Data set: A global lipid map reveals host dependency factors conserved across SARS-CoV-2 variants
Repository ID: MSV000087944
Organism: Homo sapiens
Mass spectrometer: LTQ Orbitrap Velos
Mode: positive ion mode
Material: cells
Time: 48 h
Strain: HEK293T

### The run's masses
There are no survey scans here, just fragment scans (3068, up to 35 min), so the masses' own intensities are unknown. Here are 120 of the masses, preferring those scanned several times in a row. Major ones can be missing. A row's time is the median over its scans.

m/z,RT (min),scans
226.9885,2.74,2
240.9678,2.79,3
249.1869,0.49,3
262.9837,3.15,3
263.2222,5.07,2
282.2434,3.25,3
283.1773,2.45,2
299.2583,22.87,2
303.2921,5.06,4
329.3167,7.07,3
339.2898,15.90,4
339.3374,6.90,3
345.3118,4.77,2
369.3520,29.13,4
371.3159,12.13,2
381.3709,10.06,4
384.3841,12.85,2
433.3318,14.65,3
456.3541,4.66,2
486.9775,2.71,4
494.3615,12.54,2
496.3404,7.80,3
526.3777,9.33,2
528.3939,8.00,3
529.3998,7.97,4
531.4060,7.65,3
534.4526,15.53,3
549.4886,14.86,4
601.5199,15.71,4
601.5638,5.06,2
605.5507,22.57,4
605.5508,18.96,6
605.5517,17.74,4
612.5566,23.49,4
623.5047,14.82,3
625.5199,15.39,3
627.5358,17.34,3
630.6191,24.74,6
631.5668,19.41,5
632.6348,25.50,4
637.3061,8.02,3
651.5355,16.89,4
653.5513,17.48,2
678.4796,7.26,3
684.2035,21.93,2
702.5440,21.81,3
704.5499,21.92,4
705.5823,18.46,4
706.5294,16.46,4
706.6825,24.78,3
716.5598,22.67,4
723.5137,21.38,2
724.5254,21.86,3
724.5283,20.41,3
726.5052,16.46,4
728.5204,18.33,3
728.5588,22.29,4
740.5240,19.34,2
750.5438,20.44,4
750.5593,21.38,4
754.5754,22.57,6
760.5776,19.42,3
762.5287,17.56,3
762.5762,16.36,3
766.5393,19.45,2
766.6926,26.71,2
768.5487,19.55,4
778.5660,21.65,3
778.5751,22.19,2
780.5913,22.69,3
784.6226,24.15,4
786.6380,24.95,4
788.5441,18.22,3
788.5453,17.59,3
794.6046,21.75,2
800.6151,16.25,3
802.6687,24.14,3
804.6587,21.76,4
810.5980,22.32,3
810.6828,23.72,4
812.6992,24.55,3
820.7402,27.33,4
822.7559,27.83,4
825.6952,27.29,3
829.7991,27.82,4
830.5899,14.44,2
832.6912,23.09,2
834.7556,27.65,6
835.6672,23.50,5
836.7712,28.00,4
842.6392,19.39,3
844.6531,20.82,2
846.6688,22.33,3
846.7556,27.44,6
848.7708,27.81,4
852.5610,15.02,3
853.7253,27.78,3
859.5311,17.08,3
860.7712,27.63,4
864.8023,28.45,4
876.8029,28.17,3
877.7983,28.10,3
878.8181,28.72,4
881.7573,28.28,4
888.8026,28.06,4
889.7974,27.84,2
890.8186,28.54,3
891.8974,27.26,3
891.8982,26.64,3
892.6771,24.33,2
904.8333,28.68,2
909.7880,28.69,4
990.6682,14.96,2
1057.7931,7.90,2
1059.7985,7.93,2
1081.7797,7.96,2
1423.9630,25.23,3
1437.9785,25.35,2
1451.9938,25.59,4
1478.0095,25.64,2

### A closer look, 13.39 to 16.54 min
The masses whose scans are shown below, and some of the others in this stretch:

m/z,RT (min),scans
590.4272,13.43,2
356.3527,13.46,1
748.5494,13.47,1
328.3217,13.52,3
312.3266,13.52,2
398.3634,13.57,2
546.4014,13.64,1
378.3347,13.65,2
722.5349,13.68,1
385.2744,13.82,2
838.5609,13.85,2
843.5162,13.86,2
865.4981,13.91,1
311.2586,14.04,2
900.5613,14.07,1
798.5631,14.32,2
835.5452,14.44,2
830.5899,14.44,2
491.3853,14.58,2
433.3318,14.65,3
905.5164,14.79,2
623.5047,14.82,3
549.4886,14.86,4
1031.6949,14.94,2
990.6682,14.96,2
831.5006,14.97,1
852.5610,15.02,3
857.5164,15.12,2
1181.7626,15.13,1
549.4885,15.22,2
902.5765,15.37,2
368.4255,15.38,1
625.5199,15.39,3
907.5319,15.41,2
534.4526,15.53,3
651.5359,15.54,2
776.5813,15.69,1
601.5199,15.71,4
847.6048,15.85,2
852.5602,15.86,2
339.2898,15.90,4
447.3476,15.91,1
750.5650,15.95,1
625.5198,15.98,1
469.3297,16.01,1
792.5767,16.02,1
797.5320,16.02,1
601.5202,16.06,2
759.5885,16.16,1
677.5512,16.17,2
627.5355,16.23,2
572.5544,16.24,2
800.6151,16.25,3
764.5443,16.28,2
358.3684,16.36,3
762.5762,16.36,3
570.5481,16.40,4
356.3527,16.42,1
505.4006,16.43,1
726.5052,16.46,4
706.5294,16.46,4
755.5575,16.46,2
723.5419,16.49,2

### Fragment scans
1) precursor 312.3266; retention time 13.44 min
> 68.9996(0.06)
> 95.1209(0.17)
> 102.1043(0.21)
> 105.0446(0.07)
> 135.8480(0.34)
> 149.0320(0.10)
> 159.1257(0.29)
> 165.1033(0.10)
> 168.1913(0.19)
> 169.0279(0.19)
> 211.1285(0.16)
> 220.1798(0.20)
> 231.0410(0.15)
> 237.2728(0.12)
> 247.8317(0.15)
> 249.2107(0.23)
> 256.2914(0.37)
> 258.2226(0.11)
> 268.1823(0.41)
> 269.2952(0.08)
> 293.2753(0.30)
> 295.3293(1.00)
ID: Ion formula probably C20H42NO+. This scan alone may not settle the call. Much of the strong signal is not assigned to this ion.

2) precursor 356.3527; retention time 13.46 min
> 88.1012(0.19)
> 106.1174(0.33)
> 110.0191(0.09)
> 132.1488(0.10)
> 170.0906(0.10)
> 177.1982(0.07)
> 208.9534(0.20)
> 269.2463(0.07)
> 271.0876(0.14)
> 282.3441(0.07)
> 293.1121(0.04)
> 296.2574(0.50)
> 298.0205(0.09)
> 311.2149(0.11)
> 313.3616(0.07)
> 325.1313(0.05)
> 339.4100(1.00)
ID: The ion is C22H46NO2+. Much of the strong signal is not assigned to this ion.

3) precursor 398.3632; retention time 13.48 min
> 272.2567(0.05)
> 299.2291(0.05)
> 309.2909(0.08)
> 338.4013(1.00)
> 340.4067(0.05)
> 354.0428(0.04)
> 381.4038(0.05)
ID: Ion formula probably C24H48NO3+. This scan alone may not settle the call. Much of the strong signal is not assigned to this ion.

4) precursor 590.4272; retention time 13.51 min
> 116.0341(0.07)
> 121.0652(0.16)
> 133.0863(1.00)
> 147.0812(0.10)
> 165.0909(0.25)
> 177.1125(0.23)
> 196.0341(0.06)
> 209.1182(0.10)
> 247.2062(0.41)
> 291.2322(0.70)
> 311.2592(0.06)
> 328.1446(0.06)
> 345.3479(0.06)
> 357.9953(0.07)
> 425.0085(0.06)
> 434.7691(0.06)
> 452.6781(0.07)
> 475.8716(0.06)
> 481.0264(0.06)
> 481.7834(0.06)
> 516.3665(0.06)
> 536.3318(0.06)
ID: [M+NH4]+ of C31H56O9; a weak lead is CCCCCCCCCc1ccc(OCCOCCOCCOCCOCCOCCOCCOCCO)cc1 or something close to it.
Assigned peaks:
m/z 121.0652 C8H9O+
m/z 147.0812 C10H11O+
m/z 165.0909 C10H13O2+
m/z 209.1182 C12H17O3+
m/z 247.2062 C17H27O+
m/z 291.2322 C19H31O2+
m/z 311.2592 C19H35O3+
Structure candidates for C31H56O9 [M+NH4]+, most likely first:
CCCCCCCCCc1ccc(OCCOCCOCCOCCOCCOCCOCCOCCO)cc1: 0.33
CCC(C)CCC(CC)c1ccc(OCCOCCOCCOCCOCCOCCOCCOCCO)cc1: 0.04
CCCCCCC(C)(C)c1ccc(OCCOCCOCCOCCOCCOCCOCCOCCO)cc1: 0.04
CCCCC(CCCC)c1ccc(OCCOCCOCCOCCOCCOCCOCCOCCO)cc1: 0.03
none of these: 0.56

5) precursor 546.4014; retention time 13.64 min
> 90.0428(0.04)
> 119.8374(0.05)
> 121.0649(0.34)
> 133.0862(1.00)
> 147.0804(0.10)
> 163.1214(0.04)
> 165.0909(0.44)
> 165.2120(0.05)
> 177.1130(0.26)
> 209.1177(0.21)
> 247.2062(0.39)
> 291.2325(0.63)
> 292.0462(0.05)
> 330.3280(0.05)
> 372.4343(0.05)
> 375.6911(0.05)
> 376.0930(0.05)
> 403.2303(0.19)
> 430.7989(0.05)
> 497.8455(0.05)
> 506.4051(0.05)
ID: [M+NH4]+ of C29H52O8; a weak lead is CCCCCCCCCc1ccc(OCCOCCOCCOCCOCCOCCOCCO)cc1 or something close to it.
Assigned peaks:
m/z 121.0649 C8H9O+
m/z 147.0804 C10H11O+
m/z 165.0909 C10H13O2+
m/z 209.1177 C12H17O3+
m/z 247.2062 C17H27O+
m/z 291.2325 C19H31O2+
Structure candidates for C29H52O8 [M+NH4]+, most likely first:
CCCCCCCCCc1ccc(OCCOCCOCCOCCOCCOCCOCCO)cc1: 0.21
CCCCCCC(C)(C)c1ccc(OCCOCCOCCOCCOCCOCCOCCO)cc1: 0.17
none of these: 0.62

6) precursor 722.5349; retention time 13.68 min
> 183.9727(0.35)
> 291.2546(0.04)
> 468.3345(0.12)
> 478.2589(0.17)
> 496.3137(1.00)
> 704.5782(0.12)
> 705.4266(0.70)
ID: Ion formula probably C38H77NO9P+. This scan alone may not settle the call.

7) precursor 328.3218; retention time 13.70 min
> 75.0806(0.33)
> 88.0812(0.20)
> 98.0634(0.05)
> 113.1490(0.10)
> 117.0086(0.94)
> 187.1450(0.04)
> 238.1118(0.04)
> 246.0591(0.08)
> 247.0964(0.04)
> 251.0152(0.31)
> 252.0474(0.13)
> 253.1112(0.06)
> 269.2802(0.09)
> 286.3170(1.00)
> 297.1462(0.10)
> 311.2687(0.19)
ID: Ion formula probably C20H42NO2+. Much of the strong signal is not assigned to this ion.

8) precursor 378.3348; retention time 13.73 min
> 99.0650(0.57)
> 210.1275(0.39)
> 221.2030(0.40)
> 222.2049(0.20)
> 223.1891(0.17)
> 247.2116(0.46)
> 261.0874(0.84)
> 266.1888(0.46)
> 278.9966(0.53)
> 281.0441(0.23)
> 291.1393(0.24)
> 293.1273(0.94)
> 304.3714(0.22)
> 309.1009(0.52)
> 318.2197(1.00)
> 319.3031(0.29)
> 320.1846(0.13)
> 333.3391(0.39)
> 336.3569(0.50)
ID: The ion is C22H45NNaO2+. Another ion of the same compound would help confirm this. Much of the strong signal is not assigned to this ion.

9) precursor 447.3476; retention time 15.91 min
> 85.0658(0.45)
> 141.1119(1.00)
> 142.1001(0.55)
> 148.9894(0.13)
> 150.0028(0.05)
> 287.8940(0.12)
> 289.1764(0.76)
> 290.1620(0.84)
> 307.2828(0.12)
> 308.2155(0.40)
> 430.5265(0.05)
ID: Ion formula probably C28H47O4+. This scan alone may not settle the call. Much of the strong signal is not assigned to this ion.

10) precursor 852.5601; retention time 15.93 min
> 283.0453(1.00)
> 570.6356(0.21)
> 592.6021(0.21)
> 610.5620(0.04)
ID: Ion formula probably C43H83NO13P+. This scan alone may not settle the call.
Assigned peaks:
m/z 283.0453 C12H11O8+
m/z 592.6021 C39H78NO2+

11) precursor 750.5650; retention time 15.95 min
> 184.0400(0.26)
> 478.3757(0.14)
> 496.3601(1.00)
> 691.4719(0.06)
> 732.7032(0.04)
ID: Ion formula probably C40H81NO9P+. This scan alone may not settle the call.

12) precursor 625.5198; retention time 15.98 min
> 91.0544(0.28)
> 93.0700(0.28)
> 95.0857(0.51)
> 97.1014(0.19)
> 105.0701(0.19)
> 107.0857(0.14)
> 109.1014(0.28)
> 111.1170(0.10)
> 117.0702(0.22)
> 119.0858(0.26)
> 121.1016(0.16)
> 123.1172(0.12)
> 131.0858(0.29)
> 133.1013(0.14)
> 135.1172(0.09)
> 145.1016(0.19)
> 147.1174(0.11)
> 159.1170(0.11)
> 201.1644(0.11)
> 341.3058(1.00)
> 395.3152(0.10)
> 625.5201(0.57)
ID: Ion formula probably C41H69O4+.
Assigned peaks:
m/z 91.0544 C7H7+
m/z 93.0700 C7H9+
m/z 95.0857 C7H11+
m/z 97.1014 C7H13+
m/z 105.0701 C8H9+
m/z 107.0857 C8H11+
m/z 109.1014 C8H13+
m/z 111.1170 C8H15+
m/z 117.0702 C9H9+
m/z 119.0858 C9H11+
m/z 121.1016 C9H13+
m/z 123.1172 C9H15+
m/z 131.0858 C10H11+
m/z 133.1013 C10H13+
m/z 135.1172 C10H15+
m/z 145.1016 C11H13+
m/z 147.1174 C11H15+
m/z 159.1170 C12H15+
m/z 201.1644 C15H21+
m/z 341.3058 C21H41O3+
m/z 395.3152 C24H43O4+
m/z 625.5201 precursor

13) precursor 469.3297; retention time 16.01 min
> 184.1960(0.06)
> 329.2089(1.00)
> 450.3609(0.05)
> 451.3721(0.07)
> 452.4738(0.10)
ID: Ion formula probably C28H46NaO4+. Another ion of the same compound would help confirm this.
Assigned peaks:
m/z 329.2089 C19H30NaO3+

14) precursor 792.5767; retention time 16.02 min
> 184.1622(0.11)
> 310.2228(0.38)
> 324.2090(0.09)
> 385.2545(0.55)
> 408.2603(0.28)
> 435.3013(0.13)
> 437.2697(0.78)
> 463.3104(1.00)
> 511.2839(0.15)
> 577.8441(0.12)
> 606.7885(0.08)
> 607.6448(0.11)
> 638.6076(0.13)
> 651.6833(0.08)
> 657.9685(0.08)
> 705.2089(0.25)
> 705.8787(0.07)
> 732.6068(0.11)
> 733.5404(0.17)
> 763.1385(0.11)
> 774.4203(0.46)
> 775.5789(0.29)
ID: Ion formula probably C42H83NO10P+. This scan alone may not settle the call.

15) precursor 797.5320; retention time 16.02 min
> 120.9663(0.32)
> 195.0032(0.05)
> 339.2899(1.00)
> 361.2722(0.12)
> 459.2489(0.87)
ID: Ion formula probably C42H79NaO10P+.
Assigned peaks:
m/z 195.0032 C3H9NaO6P+
m/z 339.2899 C21H39O3+
m/z 361.2722 C21H38NaO3+
m/z 459.2489 C21H41NaO7P+

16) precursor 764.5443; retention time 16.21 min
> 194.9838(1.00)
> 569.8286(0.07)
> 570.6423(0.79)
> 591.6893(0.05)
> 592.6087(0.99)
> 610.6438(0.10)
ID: Ion formula probably C40H79NO10P+. This scan alone may not settle the call. Much of the strong signal is not assigned to this ion.

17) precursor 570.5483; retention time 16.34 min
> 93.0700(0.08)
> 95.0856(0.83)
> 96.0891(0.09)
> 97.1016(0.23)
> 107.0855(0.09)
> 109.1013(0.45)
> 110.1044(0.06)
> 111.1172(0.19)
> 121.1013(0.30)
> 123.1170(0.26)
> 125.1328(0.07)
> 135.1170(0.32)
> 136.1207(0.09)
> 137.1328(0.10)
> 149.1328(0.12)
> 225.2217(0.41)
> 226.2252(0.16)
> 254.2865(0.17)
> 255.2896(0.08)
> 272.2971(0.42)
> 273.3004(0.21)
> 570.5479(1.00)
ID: Low-mass fragments fit 149.1328 C11H17+, 137.1328 C10H17+, 135.1170 C10H15+, 125.1328 C9H17+, 123.1170 C9H15+, 121.1013 C9H13+, 111.1172 C8H15+, 109.1013 C8H13+, 107.0855 C8H11+, 97.1016 C7H13+, 95.0856 C7H11+, 93.0700 C7H9+. No formula scored well. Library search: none.

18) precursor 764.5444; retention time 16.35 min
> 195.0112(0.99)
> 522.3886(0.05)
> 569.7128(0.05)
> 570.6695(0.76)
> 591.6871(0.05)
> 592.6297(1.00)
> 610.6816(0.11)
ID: Ion formula probably C40H79NO10P+. This scan alone may not settle the call. Much of the strong signal is not assigned to this ion.

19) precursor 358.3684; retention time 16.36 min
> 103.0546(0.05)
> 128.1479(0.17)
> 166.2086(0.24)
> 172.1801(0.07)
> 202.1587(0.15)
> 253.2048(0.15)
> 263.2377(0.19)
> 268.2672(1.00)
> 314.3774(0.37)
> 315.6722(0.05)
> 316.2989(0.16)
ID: Ion formula probably C22H48NO2+. Much of the strong signal is not assigned to this ion.

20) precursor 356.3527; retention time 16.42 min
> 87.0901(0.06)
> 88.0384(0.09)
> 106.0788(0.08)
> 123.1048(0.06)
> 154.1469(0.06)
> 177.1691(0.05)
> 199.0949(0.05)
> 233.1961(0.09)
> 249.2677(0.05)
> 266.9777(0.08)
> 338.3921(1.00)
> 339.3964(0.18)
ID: Ion formula probably C22H46NO2+. Much of the strong signal is not assigned to this ion.

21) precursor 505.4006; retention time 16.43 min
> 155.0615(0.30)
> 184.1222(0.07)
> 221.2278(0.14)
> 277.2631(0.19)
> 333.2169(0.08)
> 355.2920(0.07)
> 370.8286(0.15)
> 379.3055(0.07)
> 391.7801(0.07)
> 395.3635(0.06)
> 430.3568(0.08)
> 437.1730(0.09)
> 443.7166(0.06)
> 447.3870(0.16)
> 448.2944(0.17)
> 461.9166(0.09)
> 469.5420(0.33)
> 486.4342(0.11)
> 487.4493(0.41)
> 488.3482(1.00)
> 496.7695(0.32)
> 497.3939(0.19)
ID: Ion formula probably C30H53N2O4+. This scan alone may not settle the call. Much of the strong signal is not assigned to this ion.

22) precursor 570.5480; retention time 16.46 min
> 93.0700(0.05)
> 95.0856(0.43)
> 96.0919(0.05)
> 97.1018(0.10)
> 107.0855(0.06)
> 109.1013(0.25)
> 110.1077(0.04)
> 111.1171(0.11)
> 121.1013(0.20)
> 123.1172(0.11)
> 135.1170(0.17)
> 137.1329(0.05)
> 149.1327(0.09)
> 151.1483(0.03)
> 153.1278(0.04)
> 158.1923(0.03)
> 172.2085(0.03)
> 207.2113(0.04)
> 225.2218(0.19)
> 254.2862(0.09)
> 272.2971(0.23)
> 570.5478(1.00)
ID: Ion formula probably C35H72NO4+. This scan alone may not settle the call.
Assigned peaks:
m/z 93.0700 C7H9+
m/z 95.0856 C7H11+
m/z 97.1018 C7H13+
m/z 107.0855 C8H11+
m/z 109.1013 C8H13+
m/z 111.1171 C8H15+
m/z 121.1013 C9H13+
m/z 123.1172 C9H15+
m/z 135.1170 C10H15+
m/z 137.1329 C10H17+
m/z 149.1327 C11H17+
m/z 151.1483 C11H19+
m/z 153.1278 C10H17O+
m/z 207.2113 C15H27+
m/z 225.2218 C15H29O+
m/z 570.5478 precursor

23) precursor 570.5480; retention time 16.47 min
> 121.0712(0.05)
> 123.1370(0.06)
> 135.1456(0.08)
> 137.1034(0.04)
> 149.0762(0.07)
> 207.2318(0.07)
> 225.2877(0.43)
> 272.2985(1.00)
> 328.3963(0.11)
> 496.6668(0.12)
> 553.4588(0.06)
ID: Ion formula probably C35H72NO4+. This scan alone may not settle the call. Much of the strong signal is not assigned to this ion.

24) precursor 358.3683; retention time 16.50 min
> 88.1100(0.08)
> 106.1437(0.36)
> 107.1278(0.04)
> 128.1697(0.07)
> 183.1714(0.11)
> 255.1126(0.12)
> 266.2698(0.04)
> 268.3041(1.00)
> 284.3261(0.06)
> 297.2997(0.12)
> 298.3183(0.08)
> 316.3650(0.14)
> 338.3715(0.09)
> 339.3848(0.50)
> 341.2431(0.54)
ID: Ion formula probably C22H48NO2+. Much of the strong signal is not assigned to this ion.

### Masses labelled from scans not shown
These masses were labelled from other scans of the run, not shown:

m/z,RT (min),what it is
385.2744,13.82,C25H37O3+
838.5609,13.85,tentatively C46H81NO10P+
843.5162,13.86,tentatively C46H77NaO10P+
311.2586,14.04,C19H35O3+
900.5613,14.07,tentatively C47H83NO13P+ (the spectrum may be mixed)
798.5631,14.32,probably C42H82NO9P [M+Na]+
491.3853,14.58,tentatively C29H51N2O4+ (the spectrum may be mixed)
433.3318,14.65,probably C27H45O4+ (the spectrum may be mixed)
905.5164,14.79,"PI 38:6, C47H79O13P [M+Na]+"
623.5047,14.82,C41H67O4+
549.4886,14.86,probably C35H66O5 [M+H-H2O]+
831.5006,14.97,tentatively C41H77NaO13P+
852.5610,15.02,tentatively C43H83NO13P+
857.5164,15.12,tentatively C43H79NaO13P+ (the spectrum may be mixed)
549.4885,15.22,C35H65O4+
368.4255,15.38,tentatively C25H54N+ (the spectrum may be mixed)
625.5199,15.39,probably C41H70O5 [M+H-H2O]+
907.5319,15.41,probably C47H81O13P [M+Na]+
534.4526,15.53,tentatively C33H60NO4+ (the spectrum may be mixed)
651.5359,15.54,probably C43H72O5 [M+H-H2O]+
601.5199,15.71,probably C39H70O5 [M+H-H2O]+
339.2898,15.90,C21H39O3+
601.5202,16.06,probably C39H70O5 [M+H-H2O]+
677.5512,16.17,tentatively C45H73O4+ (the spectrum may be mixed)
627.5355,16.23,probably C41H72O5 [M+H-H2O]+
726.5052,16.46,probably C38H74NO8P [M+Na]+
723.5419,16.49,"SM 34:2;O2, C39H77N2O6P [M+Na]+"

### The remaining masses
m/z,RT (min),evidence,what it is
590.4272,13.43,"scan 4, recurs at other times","tentatively CCCCCCCCCc1ccc(OCCOCCOCCOCCOCCOCCOCCOCCO)cc1 or an isomer, C31H56O9 [M+NH4]+, usually a lab contaminant (perhaps background, or a peak's tail)"
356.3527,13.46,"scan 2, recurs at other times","probably C22H46NO2+ (the spectrum may be mixed) (perhaps background, or a peak's tail)"
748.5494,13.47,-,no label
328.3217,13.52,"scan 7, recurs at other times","tentatively C20H42NO2+ (the spectrum may be mixed) (perhaps background, or a peak's tail)"
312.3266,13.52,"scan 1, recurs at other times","tentatively C20H42NO+ (the spectrum may be mixed) (perhaps background, or a peak's tail)"
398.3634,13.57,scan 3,tentatively C24H48NO3+ (the spectrum may be mixed)
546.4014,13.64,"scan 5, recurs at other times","tentatively CCCCCCCCCc1ccc(OCCOCCOCCOCCOCCOCCOCCO)cc1 or an isomer, C29H52O8 [M+NH4]+, usually a lab contaminant (perhaps background, or a peak's tail)"
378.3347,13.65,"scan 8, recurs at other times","probably C22H45NNaO2+ (the spectrum may be mixed) (perhaps background, or a peak's tail)"
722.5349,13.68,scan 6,tentatively C38H77NO9P+
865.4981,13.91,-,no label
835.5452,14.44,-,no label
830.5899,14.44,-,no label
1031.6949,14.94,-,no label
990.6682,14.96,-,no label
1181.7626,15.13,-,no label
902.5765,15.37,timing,probably [M+NH4]+ of the molecule that gives 907.5319 (C47H81O13P)
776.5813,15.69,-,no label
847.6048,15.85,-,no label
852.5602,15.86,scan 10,tentatively C43H83NO13P+
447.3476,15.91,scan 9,tentatively C28H47O4+ (the spectrum may be mixed)
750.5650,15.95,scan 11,tentatively C40H81NO9P+
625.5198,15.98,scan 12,tentatively C41H69O4+
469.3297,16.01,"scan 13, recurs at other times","tentatively C28H46NaO4+ (perhaps background, or a peak's tail)"
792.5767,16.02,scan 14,tentatively C42H83NO10P+
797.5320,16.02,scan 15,tentatively C42H79NaO10P+
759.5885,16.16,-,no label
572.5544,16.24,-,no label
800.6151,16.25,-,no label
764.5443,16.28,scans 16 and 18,tentatively C40H79NO10P+ (the spectrum may be mixed)
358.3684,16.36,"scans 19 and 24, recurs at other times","tentatively C22H48NO2+ (the spectrum may be mixed) (perhaps background, or a peak's tail)"
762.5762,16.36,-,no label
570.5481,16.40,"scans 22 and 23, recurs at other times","tentatively C35H72NO4+ (perhaps background, or a peak's tail)"
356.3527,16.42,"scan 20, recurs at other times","tentatively C22H46NO2+ (the spectrum may be mixed) (perhaps background, or a peak's tail)"
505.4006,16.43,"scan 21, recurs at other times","tentatively C30H53N2O4+ (the spectrum may be mixed) (perhaps background, or a peak's tail)"
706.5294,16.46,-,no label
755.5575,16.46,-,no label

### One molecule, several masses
- At 15.41 min, 2 masses probably come from one molecule, C47H81O13P: 907.5319 [M+Na]+ and 902.5765 [M+NH4]+.